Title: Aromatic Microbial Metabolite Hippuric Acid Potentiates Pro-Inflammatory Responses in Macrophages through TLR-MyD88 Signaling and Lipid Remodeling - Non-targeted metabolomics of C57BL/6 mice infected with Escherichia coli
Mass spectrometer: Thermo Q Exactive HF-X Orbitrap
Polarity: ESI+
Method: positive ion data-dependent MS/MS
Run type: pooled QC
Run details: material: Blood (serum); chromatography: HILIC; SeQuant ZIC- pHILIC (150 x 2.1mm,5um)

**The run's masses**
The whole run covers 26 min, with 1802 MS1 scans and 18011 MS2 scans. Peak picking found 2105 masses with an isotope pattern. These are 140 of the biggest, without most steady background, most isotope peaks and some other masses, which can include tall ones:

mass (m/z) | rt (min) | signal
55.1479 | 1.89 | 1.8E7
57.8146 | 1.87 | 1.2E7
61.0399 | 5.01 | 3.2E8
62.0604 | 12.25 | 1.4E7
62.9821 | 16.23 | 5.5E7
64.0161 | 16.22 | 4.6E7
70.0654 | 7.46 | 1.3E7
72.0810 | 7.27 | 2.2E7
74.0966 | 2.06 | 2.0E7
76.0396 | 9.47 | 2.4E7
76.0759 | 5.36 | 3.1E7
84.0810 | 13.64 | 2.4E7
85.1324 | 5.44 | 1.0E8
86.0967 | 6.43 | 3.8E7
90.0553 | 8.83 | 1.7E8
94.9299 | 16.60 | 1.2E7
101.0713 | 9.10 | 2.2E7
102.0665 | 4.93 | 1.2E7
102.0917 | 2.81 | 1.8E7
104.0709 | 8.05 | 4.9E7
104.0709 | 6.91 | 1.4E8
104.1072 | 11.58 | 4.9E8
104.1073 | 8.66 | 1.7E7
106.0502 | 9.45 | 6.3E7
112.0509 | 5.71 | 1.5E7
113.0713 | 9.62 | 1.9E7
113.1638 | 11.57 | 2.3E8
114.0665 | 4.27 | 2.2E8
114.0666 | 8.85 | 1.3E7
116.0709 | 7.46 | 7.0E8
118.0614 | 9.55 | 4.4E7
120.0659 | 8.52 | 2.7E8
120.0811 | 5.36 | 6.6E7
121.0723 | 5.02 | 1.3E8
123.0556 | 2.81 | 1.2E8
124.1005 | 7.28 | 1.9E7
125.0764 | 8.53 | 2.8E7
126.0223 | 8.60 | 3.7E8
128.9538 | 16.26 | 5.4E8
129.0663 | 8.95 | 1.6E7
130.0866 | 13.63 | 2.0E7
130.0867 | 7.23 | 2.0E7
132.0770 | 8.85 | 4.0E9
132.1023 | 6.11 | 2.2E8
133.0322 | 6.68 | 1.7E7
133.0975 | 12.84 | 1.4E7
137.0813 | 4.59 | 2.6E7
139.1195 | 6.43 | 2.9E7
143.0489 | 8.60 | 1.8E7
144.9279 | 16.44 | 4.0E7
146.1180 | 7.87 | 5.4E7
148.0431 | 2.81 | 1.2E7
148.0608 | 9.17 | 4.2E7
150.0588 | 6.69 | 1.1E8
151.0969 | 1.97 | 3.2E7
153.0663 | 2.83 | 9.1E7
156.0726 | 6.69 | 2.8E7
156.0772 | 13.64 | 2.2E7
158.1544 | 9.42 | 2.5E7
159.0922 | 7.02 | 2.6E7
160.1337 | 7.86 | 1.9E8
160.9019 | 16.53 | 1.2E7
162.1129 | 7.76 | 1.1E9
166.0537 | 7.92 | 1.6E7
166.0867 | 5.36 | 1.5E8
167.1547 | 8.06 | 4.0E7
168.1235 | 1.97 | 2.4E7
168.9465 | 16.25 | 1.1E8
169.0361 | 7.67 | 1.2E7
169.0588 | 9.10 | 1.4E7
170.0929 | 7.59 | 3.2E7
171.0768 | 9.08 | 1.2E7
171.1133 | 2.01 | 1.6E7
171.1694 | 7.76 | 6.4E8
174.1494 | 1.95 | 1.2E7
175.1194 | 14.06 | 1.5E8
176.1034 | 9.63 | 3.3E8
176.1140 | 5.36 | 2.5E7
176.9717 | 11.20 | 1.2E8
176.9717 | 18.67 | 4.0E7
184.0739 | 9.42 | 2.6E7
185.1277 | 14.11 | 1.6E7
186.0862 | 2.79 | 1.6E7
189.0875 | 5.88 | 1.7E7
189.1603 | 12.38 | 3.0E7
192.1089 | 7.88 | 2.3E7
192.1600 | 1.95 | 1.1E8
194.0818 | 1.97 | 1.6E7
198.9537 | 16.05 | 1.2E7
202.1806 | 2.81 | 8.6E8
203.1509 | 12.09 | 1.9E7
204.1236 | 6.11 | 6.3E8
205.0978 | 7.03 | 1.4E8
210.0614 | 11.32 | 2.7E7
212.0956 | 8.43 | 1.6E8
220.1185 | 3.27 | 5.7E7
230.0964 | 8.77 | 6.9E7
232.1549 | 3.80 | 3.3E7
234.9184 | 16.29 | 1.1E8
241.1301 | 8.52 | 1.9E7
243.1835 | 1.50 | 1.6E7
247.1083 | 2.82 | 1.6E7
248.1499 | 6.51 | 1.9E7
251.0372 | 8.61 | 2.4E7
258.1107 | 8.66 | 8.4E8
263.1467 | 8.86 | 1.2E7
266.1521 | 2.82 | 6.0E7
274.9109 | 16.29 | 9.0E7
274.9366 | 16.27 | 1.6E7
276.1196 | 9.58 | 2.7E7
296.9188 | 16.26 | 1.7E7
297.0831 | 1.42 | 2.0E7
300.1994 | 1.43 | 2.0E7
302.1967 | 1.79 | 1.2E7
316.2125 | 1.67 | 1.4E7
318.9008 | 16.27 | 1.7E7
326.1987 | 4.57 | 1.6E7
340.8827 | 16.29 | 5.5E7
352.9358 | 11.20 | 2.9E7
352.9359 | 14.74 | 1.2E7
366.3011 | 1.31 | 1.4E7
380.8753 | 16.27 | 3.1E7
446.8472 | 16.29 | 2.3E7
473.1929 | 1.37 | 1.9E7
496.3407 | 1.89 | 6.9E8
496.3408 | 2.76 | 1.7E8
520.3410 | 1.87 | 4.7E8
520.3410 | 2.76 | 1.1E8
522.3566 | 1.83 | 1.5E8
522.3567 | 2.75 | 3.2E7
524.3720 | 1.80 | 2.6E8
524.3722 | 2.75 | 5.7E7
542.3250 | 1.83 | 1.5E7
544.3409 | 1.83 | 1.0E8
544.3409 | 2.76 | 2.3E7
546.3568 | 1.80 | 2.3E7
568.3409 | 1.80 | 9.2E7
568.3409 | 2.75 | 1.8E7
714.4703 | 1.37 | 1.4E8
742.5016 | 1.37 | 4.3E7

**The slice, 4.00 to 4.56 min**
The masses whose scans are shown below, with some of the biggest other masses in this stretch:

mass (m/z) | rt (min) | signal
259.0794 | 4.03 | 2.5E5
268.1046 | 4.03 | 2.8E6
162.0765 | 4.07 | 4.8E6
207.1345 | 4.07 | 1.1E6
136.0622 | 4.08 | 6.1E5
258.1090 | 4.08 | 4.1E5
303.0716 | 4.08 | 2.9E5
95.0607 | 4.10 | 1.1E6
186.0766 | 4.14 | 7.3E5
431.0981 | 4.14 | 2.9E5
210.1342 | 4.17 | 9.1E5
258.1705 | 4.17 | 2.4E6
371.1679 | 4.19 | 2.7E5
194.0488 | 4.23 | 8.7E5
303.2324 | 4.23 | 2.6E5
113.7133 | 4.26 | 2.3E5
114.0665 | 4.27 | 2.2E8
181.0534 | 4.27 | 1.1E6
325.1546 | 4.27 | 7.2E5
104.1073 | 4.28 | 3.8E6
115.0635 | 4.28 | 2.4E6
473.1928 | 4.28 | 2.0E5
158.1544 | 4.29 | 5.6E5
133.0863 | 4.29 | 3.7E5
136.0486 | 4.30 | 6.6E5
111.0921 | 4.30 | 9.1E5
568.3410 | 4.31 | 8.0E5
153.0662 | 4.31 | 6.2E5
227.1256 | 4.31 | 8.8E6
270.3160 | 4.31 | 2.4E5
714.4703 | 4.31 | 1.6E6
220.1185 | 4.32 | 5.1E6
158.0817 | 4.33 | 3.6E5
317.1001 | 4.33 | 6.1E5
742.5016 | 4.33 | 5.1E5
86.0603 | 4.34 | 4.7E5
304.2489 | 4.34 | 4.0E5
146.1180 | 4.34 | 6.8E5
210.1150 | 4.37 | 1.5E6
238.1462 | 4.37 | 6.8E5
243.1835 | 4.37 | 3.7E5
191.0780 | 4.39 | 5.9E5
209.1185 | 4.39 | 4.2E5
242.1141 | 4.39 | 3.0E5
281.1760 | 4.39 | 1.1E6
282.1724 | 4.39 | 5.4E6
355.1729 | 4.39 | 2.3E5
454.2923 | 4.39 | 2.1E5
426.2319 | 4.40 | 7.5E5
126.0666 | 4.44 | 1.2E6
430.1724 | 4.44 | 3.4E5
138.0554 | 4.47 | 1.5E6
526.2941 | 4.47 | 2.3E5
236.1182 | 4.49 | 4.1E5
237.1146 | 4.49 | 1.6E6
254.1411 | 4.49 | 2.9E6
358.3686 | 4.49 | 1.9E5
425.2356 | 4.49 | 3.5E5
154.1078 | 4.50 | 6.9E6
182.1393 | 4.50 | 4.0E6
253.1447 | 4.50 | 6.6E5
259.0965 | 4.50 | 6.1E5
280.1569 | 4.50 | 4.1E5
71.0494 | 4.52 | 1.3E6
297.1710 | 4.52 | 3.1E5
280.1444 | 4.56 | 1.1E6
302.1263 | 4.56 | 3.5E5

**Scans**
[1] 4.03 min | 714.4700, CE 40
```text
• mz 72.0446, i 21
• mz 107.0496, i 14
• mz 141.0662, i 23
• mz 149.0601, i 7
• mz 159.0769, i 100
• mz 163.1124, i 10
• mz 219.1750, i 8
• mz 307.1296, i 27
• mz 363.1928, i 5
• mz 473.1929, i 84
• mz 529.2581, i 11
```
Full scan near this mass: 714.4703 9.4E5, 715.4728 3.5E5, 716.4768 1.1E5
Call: [M+NH4]+ of C40H60N2O8, probably Antioxidant 697, CC(C)(C)c1cc(CCC(=O)OCCNC(=O)C(=O)NCCOC(=O)CCc2cc(C(C)(C)C)c(O)c(C(C)(C)C)c2)cc(C(C)(C)C)c1O. Likely class: Carboxylic acids and derivatives.
Assigned peaks: m/z 473.1929 C24H29N2O8+ | m/z 363.1928 C19H27N2O5+ | m/z 307.1296 C15H19N2O5+ | m/z 219.1750 C15H23O+ | m/z 163.1124 C11H15O+ | m/z 159.0769 C6H11N2O3+ | m/z 149.0601 C9H9O2+ | m/z 141.0662 C6H9N2O2+ | m/z 107.0496 C7H7O+ hydroxybenzyl | m/z 72.0446 C3H6NO+
Structure candidates for C40H60N2O8 [M+NH4]+, most likely first: 87% Antioxidant 697, CC(C)(C)c1cc(CCC(=O)OCCNC(=O)C(=O)NCCOC(=O)CCc2cc(C(C)(C)C)c(O)c(C(C)(C)C)c2)cc(C(C)(C)C)c1O | 13% other

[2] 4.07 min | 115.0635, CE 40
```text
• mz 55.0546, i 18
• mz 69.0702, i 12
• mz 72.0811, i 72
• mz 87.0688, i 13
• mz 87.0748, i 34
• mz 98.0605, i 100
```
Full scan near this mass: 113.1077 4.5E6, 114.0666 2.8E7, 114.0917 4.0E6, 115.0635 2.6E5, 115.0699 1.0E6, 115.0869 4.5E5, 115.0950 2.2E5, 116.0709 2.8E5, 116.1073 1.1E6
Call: Small ions: 98.0605 C5H8NO+, 69.0702 C5H9+, 55.0546 C4H7+. No formula scored well. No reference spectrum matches. The spectrum may be mixed.

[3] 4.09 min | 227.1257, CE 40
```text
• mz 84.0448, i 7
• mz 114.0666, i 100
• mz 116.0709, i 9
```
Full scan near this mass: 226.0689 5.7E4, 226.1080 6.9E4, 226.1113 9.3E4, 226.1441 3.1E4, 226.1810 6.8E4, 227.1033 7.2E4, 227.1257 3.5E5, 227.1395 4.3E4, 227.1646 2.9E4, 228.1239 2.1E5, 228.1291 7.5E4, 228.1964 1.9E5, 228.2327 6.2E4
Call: Best ion formula, uncertain: C8H15N6O2+.
Assigned peaks: m/z 114.0666 C4H8N3O+ (C4H7N3O lost) | m/z 84.0448 C4H6NO+ (C4H9N5O lost)

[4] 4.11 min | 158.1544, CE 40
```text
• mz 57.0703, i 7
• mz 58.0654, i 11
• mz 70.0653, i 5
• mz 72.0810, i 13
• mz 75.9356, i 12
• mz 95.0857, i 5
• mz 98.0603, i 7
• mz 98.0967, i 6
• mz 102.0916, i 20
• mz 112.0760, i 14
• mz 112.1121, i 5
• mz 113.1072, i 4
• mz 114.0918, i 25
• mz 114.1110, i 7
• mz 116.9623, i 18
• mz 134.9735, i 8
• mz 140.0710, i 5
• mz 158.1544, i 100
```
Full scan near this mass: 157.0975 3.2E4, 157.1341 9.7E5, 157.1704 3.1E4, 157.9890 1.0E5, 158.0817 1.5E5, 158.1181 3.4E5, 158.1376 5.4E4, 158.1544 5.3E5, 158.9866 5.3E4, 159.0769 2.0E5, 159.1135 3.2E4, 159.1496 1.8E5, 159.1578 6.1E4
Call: C9H20NO+; most likely C9H19NO as [M+H]+. No structure assigned. The spectrum may be mixed.
Assigned peaks: m/z 158.1544 C9H20NO+ precursor | m/z 114.0918 C6H12NO+ (C3H8 lost) | m/z 112.1121 C7H14N+ (C2H6O lost) | m/z 102.0916 C5H12NO+ (C4H8 lost) | m/z 98.0967 C6H12N+ (C3H8O lost) | m/z 95.0857 C7H11+ | m/z 72.0810 C4H10N+ (C5H10O lost) | m/z 70.0653 C4H8N+ (C5H12O lost) | m/z 58.0654 C3H8N+ (C6H12O lost) | m/z 57.0703 C4H9+ (C5H11NO lost)

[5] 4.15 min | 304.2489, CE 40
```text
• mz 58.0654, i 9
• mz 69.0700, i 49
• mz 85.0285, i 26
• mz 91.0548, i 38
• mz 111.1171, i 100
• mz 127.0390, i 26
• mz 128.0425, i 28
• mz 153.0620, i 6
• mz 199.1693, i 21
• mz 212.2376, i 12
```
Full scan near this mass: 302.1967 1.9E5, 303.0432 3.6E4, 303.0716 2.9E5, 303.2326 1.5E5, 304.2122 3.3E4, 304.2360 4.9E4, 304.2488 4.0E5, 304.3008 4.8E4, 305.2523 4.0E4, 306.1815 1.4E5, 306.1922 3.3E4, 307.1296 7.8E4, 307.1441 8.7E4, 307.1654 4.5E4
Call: Ion formula C16H34NO4+; adduct and structure open. Likely class: Carboxylic acids and derivatives. This scan alone may not settle the call.
Assigned peaks: m/z 212.2376 C14H30N+ (C2H4O4 lost) | m/z 199.1693 C12H23O2+ (C4H11NO2 lost) | m/z 127.0390 C6H7O3+ | m/z 111.1171 C8H15+ (C8H19NO4 lost) | m/z 91.0548 C7H7+ | m/z 85.0285 C4H5O2+ | m/z 69.0700 C5H9+

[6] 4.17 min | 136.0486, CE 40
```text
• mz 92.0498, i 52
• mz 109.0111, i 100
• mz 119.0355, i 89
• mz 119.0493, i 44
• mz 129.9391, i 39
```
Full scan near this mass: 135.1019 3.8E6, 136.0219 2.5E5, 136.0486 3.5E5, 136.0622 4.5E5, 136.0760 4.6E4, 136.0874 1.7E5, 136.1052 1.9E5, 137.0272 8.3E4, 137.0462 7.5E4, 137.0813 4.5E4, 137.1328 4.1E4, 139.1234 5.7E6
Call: Ion formula C4H7N3NaO+; adduct and structure open. Another ion of the same compound would help confirm this. The spectrum may be mixed.

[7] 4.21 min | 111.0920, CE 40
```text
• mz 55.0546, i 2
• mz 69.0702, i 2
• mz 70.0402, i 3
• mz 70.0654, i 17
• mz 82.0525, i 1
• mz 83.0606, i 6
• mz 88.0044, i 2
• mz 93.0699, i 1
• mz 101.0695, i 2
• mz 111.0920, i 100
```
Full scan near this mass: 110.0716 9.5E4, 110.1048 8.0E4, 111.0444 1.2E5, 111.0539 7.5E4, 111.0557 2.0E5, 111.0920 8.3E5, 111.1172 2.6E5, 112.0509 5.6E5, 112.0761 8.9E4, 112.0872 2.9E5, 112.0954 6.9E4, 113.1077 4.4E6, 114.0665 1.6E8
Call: Ion formula C6H11N2+; adduct and structure open.
Assigned peaks: m/z 111.0920 C6H11N2+ precursor | m/z 83.0606 C4H7N2+ (C2H4 lost) | m/z 70.0654 C4H8N+ (C2H3N lost) | m/z 69.0702 C5H9+ (CH2N2 lost) | m/z 55.0546 C4H7+ (C2H4N2 lost)

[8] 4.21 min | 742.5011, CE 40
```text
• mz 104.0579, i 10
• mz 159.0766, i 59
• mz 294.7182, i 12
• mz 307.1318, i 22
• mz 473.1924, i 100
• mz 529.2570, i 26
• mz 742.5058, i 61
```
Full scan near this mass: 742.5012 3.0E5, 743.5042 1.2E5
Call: Best ion formula, uncertain: C42H68N3O8+.
Assigned peaks: m/z 742.5058 C42H68N3O8+ precursor | m/z 529.2570 C28H37N2O8+ | m/z 473.1924 C24H29N2O8+ | m/z 307.1318 C18H17N3O2+• | m/z 159.0766 C6H11N2O3+

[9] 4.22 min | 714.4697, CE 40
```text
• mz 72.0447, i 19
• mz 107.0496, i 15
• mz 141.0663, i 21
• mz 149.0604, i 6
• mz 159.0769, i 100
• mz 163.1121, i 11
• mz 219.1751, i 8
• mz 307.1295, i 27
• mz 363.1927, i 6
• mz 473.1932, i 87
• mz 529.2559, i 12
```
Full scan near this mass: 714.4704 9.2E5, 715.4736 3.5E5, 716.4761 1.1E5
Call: [M+NH4]+ of C40H60N2O8, probably Antioxidant 697, CC(C)(C)c1cc(CCC(=O)OCCNC(=O)C(=O)NCCOC(=O)CCc2cc(C(C)(C)C)c(O)c(C(C)(C)C)c2)cc(C(C)(C)C)c1O. Likely class: Carboxylic acids and derivatives.
Assigned peaks: m/z 529.2559 C28H37N2O8+ (C12H27N lost) | m/z 473.1932 C24H29N2O8+ | m/z 363.1927 C19H27N2O5+ | m/z 307.1295 C15H19N2O5+ | m/z 219.1751 C15H23O+ | m/z 163.1121 C11H15O+ | m/z 159.0769 C6H11N2O3+ | m/z 149.0604 C9H9O2+ | m/z 141.0663 C6H9N2O2+ | m/z 107.0496 C7H7O+ hydroxybenzyl | m/z 72.0447 C3H6NO+
Structure candidates for C40H60N2O8 [M+NH4]+, most likely first: 87% Antioxidant 697, CC(C)(C)c1cc(CCC(=O)OCCNC(=O)C(=O)NCCOC(=O)CCc2cc(C(C)(C)C)c(O)c(C(C)(C)C)c2)cc(C(C)(C)C)c1O | 13% other

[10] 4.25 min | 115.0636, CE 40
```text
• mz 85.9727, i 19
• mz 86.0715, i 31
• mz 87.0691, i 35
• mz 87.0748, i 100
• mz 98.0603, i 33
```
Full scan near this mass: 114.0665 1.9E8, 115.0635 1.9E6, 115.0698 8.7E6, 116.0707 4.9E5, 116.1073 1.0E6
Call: Mass differences fit CO to 87.0691. Small ions: 98.0603 C5H8NO+. No formula scored well. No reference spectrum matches. The spectrum may be mixed.

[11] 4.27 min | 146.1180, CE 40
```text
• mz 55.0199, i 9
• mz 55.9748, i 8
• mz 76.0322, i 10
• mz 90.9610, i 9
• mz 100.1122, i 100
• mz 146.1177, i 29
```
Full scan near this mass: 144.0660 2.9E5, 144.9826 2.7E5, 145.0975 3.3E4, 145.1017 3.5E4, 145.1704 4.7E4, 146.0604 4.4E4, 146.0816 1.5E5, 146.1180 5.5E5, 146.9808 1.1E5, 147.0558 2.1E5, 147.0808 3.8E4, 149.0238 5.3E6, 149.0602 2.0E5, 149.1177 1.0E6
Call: Ion formula C7H16NO2+; adduct and structure open. Likely class: Carboxylic acids and derivatives.
Assigned peaks: m/z 146.1177 C7H16NO2+ precursor | m/z 100.1122 C6H14N+ (CH2O2 lost)

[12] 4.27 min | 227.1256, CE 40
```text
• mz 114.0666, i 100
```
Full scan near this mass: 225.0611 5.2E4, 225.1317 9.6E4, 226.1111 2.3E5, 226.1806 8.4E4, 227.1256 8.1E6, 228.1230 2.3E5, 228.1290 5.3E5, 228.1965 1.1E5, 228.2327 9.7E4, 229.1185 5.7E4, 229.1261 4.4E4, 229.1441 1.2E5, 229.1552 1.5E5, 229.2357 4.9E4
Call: Appears at about the same time as scan 6, and together they fit one molecule, C4H7N3O, as [M+Na]+ there and [2M+H]+ here. That would make the ion C8H15N6O2+.
Assigned peaks: m/z 114.0666 C4H8N3O+ (C4H7N3O lost)

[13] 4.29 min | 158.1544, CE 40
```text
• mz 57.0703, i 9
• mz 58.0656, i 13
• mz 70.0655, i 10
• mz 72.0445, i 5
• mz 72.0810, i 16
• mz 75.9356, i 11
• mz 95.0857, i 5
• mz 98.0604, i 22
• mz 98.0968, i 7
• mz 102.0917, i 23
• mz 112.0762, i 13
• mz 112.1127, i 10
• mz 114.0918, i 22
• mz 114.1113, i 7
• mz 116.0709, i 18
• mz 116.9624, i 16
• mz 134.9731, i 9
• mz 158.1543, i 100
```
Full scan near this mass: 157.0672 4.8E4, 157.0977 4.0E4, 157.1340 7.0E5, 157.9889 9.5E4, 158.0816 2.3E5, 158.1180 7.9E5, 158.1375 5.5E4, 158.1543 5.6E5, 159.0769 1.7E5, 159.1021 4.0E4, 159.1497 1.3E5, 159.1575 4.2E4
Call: C9H20NO+; most likely C9H19NO as [M+H]+. No structure assigned. The spectrum may be mixed.
Assigned peaks: m/z 158.1543 C9H20NO+ precursor | m/z 114.0918 C6H12NO+ (C3H8 lost) | m/z 112.1127 C7H14N+ (C2H6O lost) | m/z 102.0917 C5H12NO+ (C4H8 lost) | m/z 98.0968 C6H12N+ (C3H8O lost) | m/z 95.0857 C7H11+ | m/z 72.0810 C4H10N+ (C5H10O lost) | m/z 72.0445 C3H6NO+ (C6H14 lost) | m/z 70.0655 C4H8N+ (C5H12O lost) | m/z 58.0656 C3H8N+ (C6H12O lost) | m/z 57.0703 C4H9+ (C5H11NO lost)

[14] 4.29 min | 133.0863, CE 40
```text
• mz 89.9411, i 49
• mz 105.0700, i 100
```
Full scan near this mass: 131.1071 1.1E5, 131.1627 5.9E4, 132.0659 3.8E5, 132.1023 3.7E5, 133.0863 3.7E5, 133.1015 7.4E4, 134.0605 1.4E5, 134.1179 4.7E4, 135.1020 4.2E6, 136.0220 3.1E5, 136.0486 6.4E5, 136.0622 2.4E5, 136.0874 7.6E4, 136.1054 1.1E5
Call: Best ion formula, uncertain: C6H13O3+. This scan alone may not settle the call.

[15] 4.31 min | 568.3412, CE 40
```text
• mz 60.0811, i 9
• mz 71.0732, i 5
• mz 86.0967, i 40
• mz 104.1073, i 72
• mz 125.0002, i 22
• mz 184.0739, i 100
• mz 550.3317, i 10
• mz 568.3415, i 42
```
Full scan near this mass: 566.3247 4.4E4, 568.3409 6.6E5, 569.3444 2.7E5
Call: lysophosphatidylcholine; LPC 22:6; C30H50NO7P; [M+H]+.
Assigned peaks: m/z 568.3415 C30H51NO7P+ precursor | m/z 550.3317 C30H49NO6P+ (H2O lost) | m/z 184.0739 C5H15NO4P+ | m/z 125.0002 C2H6O4P+ | m/z 104.1073 C5H14NO+ | m/z 86.0967 C5H12N+ | m/z 60.0811 C3H10N+

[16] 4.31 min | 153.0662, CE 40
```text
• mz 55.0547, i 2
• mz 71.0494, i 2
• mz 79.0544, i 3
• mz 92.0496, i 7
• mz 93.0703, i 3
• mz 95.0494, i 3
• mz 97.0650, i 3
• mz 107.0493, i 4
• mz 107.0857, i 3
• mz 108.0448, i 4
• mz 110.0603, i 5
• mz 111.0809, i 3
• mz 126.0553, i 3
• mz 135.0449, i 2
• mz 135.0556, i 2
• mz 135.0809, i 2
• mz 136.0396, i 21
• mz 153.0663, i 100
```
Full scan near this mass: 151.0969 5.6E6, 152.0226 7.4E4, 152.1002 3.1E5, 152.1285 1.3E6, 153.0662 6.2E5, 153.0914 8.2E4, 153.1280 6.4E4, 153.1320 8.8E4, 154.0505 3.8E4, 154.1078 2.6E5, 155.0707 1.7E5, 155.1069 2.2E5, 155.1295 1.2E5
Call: C7H9N2O2+; most likely C7H8N2O2 as [M+H]+. No structure assigned. Likely class: Pyridines and derivatives.
Assigned peaks: m/z 153.0663 C7H9N2O2+ precursor | m/z 136.0396 C7H6NO2+ (NH3 lost) | m/z 135.0556 C7H7N2O+ (H2O lost) | m/z 126.0553 C6H8NO2+ (HCN lost) | m/z 110.0603 C6H8NO+ (HNCO lost) | m/z 108.0448 C6H6NO+ (CH3NO lost) | m/z 97.0650 C6H9O+ (CN2O lost) | m/z 95.0494 C6H7O+ (CH2N2O lost) | m/z 92.0496 C6H6N+ (CH3NO2 lost) | m/z 79.0544 C6H7+ (CH2N2O2 lost) | m/z 71.0494 C4H7O+ (C3H2N2O lost) | m/z 55.0547 C4H7+ (C3H2N2O2 lost)
Structure candidates for C7H8N2O2 [M+H]+, most likely first: 21% N1-Methyl-4-pyridone-3-carboxamide, Cn1ccc(=O)c(C(N)=O)c1 | 9% 5-methyl-4-oxo-3H-pyridine-3-carboxamide, CC1=CN=CC(C(N)=O)C1=O | 4% 3-Amino-4-hydroxybenzamide, NC(=O)c1ccc(O)c(N)c1 | 3% 6-methyl-4-oxo-1H-pyridine-3-carboxamide, Cc1cc(=O)c(C(N)=O)c[nH]1 | 3% 5-amino-2-hydroxybenzamide, NC(=O)c1cc(N)ccc1O | 60% other

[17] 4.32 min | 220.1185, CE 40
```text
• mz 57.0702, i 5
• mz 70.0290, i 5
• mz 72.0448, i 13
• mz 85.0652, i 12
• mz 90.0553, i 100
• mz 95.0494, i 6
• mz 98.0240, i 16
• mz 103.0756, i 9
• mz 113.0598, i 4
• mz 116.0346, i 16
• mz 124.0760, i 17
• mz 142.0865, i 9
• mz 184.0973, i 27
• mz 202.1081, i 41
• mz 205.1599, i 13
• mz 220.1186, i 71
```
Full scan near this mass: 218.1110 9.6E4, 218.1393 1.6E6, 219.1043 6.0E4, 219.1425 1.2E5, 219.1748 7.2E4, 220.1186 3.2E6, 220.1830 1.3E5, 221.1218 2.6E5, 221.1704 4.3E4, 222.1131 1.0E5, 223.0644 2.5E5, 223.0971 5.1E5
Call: Neutral formula C9H17NO5 ([M+H]+); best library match pantothenic acid, SMILES CC(C)(CO)C(O)C(=O)NCCC(=O)O. (Organooxygen compounds).
Assigned peaks: m/z 220.1186 C9H18NO5+ precursor | m/z 202.1081 C9H16NO4+ (H2O lost) | m/z 184.0973 C9H14NO3+ (2 H2O lost) | m/z 142.0865 C7H12NO2+ (C2H6O3 lost) | m/z 124.0760 C7H10NO+ | m/z 116.0346 C4H6NO3+ (C5H12O2 lost) | m/z 113.0598 C6H9O2+ (C3H9NO3 lost) | m/z 103.0756 C5H11O2+ (C4H7NO3 lost) | m/z 98.0240 C4H4NO2+ | m/z 95.0494 C6H7O+ | m/z 90.0553 C3H8NO2+ (C6H10O3 lost) | m/z 85.0652 C5H9O+ (C4H9NO4 lost) | m/z 72.0448 C3H6NO+ (C6H12O4 lost) | m/z 70.0290 C3H4NO+ (C6H14O4 lost) | m/z 57.0702 C4H9+ (C5H9NO5 lost)

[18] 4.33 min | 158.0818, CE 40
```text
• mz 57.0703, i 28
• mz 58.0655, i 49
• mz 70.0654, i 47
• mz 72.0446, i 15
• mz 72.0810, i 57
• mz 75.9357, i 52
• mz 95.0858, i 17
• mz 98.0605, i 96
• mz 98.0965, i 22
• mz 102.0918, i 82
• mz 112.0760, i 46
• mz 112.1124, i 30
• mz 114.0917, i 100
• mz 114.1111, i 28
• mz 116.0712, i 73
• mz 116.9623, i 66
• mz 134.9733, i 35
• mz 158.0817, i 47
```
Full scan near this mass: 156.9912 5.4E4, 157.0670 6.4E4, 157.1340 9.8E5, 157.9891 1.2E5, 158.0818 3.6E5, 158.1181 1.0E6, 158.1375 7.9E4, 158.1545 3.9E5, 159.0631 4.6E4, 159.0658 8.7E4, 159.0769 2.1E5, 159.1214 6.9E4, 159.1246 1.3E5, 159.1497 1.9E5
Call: Ion formula C7H12NO3+; adduct and structure open.
Assigned peaks: m/z 158.0817 C7H12NO3+ precursor | m/z 116.0712 C5H10NO2+ (C2H2O lost) | m/z 114.0917 C6H12NO+ (CO2 lost) | m/z 112.0760 C6H10NO+ (CH2O2 lost) | m/z 102.0918 C5H12NO+ (C2O2 lost) | m/z 98.0605 C5H8NO+ (C2H4O2 lost) | m/z 72.0810 C4H10N+ (C3H2O3 lost) | m/z 72.0446 C3H6NO+ (C4H6O2 lost) | m/z 70.0654 C4H8N+ (C3H4O3 lost) | m/z 58.0655 C3H8N+ (C4H4O3 lost) | m/z 57.0703 C4H9+ (C3H3NO3 lost)

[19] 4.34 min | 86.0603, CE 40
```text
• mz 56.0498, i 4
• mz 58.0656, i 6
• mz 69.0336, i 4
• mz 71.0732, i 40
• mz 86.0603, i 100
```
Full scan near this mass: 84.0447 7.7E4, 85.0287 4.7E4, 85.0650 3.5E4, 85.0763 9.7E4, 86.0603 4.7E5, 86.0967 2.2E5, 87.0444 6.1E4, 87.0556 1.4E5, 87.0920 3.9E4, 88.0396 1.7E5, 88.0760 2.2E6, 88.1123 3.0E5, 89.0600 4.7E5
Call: Best ion formula, uncertain: C4H8NO+.

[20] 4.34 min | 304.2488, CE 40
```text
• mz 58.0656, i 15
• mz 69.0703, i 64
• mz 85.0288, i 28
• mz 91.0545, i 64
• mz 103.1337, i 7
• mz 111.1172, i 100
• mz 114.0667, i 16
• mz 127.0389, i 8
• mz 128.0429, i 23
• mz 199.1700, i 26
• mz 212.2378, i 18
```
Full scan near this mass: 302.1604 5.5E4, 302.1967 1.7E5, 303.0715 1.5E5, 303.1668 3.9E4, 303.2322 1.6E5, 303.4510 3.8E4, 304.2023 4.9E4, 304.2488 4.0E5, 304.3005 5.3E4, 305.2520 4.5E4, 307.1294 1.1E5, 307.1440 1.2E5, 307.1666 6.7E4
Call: Ion formula C16H34NO4+; adduct and structure open.
Assigned peaks: m/z 212.2378 C14H30N+ (C2H4O4 lost) | m/z 199.1700 C12H23O2+ (C4H11NO2 lost) | m/z 127.0389 C6H7O3+ | m/z 111.1172 C8H15+ (C8H19NO4 lost) | m/z 91.0545 C7H7+ | m/z 85.0288 C4H5O2+ | m/z 69.0703 C5H9+

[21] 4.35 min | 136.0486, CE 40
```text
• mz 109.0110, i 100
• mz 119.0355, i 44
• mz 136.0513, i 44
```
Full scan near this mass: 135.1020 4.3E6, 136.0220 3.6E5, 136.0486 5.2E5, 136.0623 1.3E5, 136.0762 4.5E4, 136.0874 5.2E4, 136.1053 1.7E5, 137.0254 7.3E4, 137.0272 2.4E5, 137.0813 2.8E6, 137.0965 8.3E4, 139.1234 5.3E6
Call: Best ion formula, uncertain: C4H7N3NaO+. Another ion of the same compound would help confirm this. The spectrum may be mixed.

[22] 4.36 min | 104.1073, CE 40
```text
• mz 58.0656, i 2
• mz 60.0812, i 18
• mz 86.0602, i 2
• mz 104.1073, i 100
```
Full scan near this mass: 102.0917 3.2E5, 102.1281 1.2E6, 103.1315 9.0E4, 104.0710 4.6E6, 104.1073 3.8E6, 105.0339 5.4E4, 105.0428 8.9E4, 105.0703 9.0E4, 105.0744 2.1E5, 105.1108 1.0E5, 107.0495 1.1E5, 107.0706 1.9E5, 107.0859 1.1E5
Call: Ion formula C5H14NO+; adduct and structure open. Likely class: Organonitrogen compounds. May be an in-source fragment.
Assigned peaks: m/z 104.1073 C5H14NO+ precursor | m/z 60.0812 C3H10N+ (C2H4O lost) | m/z 58.0656 C3H8N+ (C2H6O lost)

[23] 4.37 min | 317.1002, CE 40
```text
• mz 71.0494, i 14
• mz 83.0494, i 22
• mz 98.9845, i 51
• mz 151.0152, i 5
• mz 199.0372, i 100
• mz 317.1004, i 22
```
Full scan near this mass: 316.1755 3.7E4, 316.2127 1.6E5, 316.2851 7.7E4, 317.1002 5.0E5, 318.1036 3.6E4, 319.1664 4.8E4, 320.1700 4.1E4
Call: C10H22O9P+; most likely C10H21O9P as [M+H]+. No structure assigned. Likely class: Organic phosphoric acids and derivatives.
Assigned peaks: m/z 317.1004 C10H22O9P+ precursor | m/z 199.0372 C5H12O6P+ (C5H10O3 lost) | m/z 151.0152 C4H8O4P+ (C6H14O5 lost) | m/z 98.9845 H4O4P+ | m/z 83.0494 C5H7O+ | m/z 71.0494 C4H7O+
Structure candidates, most likely first: 5% O=P(O)(OCC(CO)(CO)CO)OCC1(CO)COC1 as [M+H]+ (in silico) | 4% O=P1(OCC(CO)(CO)CO)OCC(CO)(CO)CO1 as [M+H]+ (in silico) | 4% O=P(O)(OCC(CO)(CO)CO)OCC(CO)(CO)CO as [M+H-H2O]+ | 87% other

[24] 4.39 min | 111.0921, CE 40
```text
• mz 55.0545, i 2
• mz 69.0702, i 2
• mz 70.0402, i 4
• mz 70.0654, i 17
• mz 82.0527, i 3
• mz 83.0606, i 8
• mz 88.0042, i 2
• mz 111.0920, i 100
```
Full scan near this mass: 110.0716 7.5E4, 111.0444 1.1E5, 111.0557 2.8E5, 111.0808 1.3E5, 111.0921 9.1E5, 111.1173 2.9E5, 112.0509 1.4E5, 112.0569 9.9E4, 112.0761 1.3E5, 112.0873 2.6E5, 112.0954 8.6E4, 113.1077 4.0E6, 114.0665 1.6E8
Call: Ion formula C6H11N2+; adduct and structure open.
Assigned peaks: m/z 111.0920 C6H11N2+ precursor | m/z 83.0606 C4H7N2+ (C2H4 lost) | m/z 70.0654 C4H8N+ (C2H3N lost) | m/z 69.0702 C5H9+ (CH2N2 lost) | m/z 55.0545 C4H7+ (C2H4N2 lost)

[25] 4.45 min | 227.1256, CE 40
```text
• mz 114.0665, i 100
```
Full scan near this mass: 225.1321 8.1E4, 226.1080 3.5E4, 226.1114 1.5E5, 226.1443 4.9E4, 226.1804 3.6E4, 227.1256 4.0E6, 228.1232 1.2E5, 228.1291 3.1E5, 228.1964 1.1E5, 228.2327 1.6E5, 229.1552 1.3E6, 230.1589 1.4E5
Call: This mass peaks at the same time as that of scan 6, and the two masses fit one molecule, C4H7N3O, as [M+Na]+ there and [2M+H]+ here. That would make the ion C8H15N6O2+.
Assigned peaks: m/z 114.0665 C4H8N3O+ (C4H7N3O lost)

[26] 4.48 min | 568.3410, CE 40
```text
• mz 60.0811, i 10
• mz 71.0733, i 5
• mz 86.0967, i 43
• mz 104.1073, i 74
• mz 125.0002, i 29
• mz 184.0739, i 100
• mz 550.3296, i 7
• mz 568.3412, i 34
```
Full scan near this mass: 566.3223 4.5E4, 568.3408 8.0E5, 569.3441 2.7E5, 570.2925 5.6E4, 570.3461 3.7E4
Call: lysophosphatidylcholine; LPC 22:6; C30H50NO7P; [M+H]+. Double-bond position and branching are not determined.
Assigned peaks: m/z 568.3412 C30H51NO7P+ precursor | m/z 550.3296 C30H49NO6P+ (H2O lost) | m/z 184.0739 C5H15NO4P+ | m/z 125.0002 C2H6O4P+ | m/z 104.1073 C5H14NO+ | m/z 86.0967 C5H12N+ | m/z 60.0811 C3H10N+

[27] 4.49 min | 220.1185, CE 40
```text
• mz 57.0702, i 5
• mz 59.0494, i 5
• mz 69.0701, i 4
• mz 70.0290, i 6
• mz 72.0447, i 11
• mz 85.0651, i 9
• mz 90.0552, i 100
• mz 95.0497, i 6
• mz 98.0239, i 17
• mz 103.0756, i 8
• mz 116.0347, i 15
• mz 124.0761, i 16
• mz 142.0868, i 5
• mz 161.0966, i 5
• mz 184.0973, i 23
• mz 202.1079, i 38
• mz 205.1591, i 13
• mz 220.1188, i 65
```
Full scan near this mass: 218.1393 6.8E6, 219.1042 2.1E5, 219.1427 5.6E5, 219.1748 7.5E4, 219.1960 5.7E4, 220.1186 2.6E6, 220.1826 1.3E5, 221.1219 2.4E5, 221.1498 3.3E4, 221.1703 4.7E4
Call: pantothenic acid, C9H17NO5, [M+H]+, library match (level 2). SMILES CC(C)(CO)C(O)C(=O)NCCC(=O)O. Compound class: Organic oxygen compounds / Organooxygen compounds.
Assigned peaks: m/z 220.1188 C9H18NO5+ precursor | m/z 202.1079 C9H16NO4+ (H2O lost) | m/z 184.0973 C9H14NO3+ (2 H2O lost) | m/z 142.0868 C7H12NO2+ (C2H6O3 lost) | m/z 124.0761 C7H10NO+ | m/z 116.0347 C4H6NO3+ (C5H12O2 lost) | m/z 103.0756 C5H11O2+ (C4H7NO3 lost) | m/z 98.0239 C4H4NO2+ | m/z 95.0497 C6H7O+ | m/z 90.0552 C3H8NO2+ (C6H10O3 lost) | m/z 85.0651 C5H9O+ (C4H9NO4 lost) | m/z 72.0447 C3H6NO+ (C6H12O4 lost) | m/z 70.0290 C3H4NO+ (C6H14O4 lost) | m/z 69.0701 C5H9+ (C4H9NO5 lost) | m/z 59.0494 C3H7O+ (C6H11NO4 lost) | m/z 57.0702 C4H9+ (C5H9NO5 lost)

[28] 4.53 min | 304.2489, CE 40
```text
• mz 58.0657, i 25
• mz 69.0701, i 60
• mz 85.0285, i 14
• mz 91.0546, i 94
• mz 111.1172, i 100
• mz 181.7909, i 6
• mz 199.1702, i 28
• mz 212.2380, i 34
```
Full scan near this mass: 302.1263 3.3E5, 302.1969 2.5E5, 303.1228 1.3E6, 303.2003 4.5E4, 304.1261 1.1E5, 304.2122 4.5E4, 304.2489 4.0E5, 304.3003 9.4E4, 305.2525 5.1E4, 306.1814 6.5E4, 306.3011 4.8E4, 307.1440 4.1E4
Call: Ion formula C16H34NO4+; adduct and structure open. Likely class: Carboxylic acids and derivatives.
Assigned peaks: m/z 212.2380 C14H30N+ (C2H4O4 lost) | m/z 199.1702 C12H23O2+ (C4H11NO2 lost) | m/z 111.1172 C8H15+ (C8H19NO4 lost) | m/z 91.0546 C7H7+ | m/z 85.0285 C4H5O2+ | m/z 69.0701 C5H9+

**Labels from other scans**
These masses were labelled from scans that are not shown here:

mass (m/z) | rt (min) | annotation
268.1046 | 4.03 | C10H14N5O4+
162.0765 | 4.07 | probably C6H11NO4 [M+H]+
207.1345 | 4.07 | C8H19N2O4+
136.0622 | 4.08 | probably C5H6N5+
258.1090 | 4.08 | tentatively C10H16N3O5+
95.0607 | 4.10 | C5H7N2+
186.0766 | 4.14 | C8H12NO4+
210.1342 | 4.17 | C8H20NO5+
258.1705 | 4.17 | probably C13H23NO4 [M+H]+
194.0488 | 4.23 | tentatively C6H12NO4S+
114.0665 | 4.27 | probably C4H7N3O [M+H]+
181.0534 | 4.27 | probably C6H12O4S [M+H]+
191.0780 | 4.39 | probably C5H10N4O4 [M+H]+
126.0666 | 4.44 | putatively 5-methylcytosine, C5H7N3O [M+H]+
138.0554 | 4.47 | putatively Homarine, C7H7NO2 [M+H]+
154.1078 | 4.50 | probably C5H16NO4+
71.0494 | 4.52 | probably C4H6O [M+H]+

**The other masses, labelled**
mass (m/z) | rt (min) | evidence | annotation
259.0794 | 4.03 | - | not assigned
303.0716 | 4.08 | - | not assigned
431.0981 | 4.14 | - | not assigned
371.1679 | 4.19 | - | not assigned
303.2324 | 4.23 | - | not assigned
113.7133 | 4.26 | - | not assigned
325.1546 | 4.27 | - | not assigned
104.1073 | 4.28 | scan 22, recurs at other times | C5H14NO+ (perhaps background, or a peak's tail)
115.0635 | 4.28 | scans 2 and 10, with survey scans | probably an isotope peak of 114.0665
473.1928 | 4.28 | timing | probably an in-source fragment of the molecule that gives 714.4703 (likely Antioxidant 697), usually a lab contaminant
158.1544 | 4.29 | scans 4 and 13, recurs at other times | probably C9H19NO [M+H]+ (the spectrum may be mixed) (perhaps background, or a peak's tail)
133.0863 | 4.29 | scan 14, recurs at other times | tentatively C6H13O3+ (perhaps background, or a peak's tail)
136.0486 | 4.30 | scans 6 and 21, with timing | probably [M+Na]+ of the molecule that gives 114.0665 (C4H7N3O)
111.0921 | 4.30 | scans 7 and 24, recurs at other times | C6H11N2+ (perhaps background, or a peak's tail)
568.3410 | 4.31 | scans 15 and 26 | LPC 22:6, C30H50NO7P [M+H]+
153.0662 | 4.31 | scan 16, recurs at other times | probably C7H8N2O2 [M+H]+ (perhaps background, or a peak's tail)
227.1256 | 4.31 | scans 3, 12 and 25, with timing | probably [2M+H]+ of the molecule that gives 114.0665 (C4H7N3O)
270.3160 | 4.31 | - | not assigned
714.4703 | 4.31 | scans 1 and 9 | likely Antioxidant 697, C40H60N2O8 [M+NH4]+, usually a lab contaminant
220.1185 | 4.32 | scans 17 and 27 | putatively pantothenic acid, C9H17NO5 [M+H]+
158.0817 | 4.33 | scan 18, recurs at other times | C7H12NO3+ (perhaps background, or a peak's tail)
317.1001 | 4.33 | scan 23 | probably C10H21O9P [M+H]+
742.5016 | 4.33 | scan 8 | tentatively C42H68N3O8+
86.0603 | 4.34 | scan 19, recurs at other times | tentatively C4H8NO+ (perhaps background, or a peak's tail)
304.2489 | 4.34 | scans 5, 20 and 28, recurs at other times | probably C16H34NO4+ (perhaps background, or a peak's tail)
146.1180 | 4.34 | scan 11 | C7H16NO2+
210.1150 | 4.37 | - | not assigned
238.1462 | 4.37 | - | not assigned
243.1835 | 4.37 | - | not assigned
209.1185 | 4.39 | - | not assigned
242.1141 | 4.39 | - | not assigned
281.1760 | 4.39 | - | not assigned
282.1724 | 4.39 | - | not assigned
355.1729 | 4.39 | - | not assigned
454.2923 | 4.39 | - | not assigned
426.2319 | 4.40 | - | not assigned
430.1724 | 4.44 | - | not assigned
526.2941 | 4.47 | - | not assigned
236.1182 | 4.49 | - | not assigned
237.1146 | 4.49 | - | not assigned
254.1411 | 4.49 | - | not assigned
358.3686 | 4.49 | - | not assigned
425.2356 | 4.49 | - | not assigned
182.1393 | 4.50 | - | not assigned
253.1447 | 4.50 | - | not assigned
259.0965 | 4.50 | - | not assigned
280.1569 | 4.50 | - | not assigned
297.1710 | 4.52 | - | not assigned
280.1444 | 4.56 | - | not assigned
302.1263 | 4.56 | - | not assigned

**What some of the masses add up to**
- At 4.27 min, 3 masses probably come from one molecule, C4H7N3O: 114.0665 [M+H]+, 136.0486 [M+Na]+ and 227.1256 [2M+H]+.
- At 4.31 min, 2 masses probably come from one molecule, likely Antioxidant 697 (C40H60N2O8), usually a lab contaminant: 714.4703 [M+NH4]+ and 473.1928 fragment.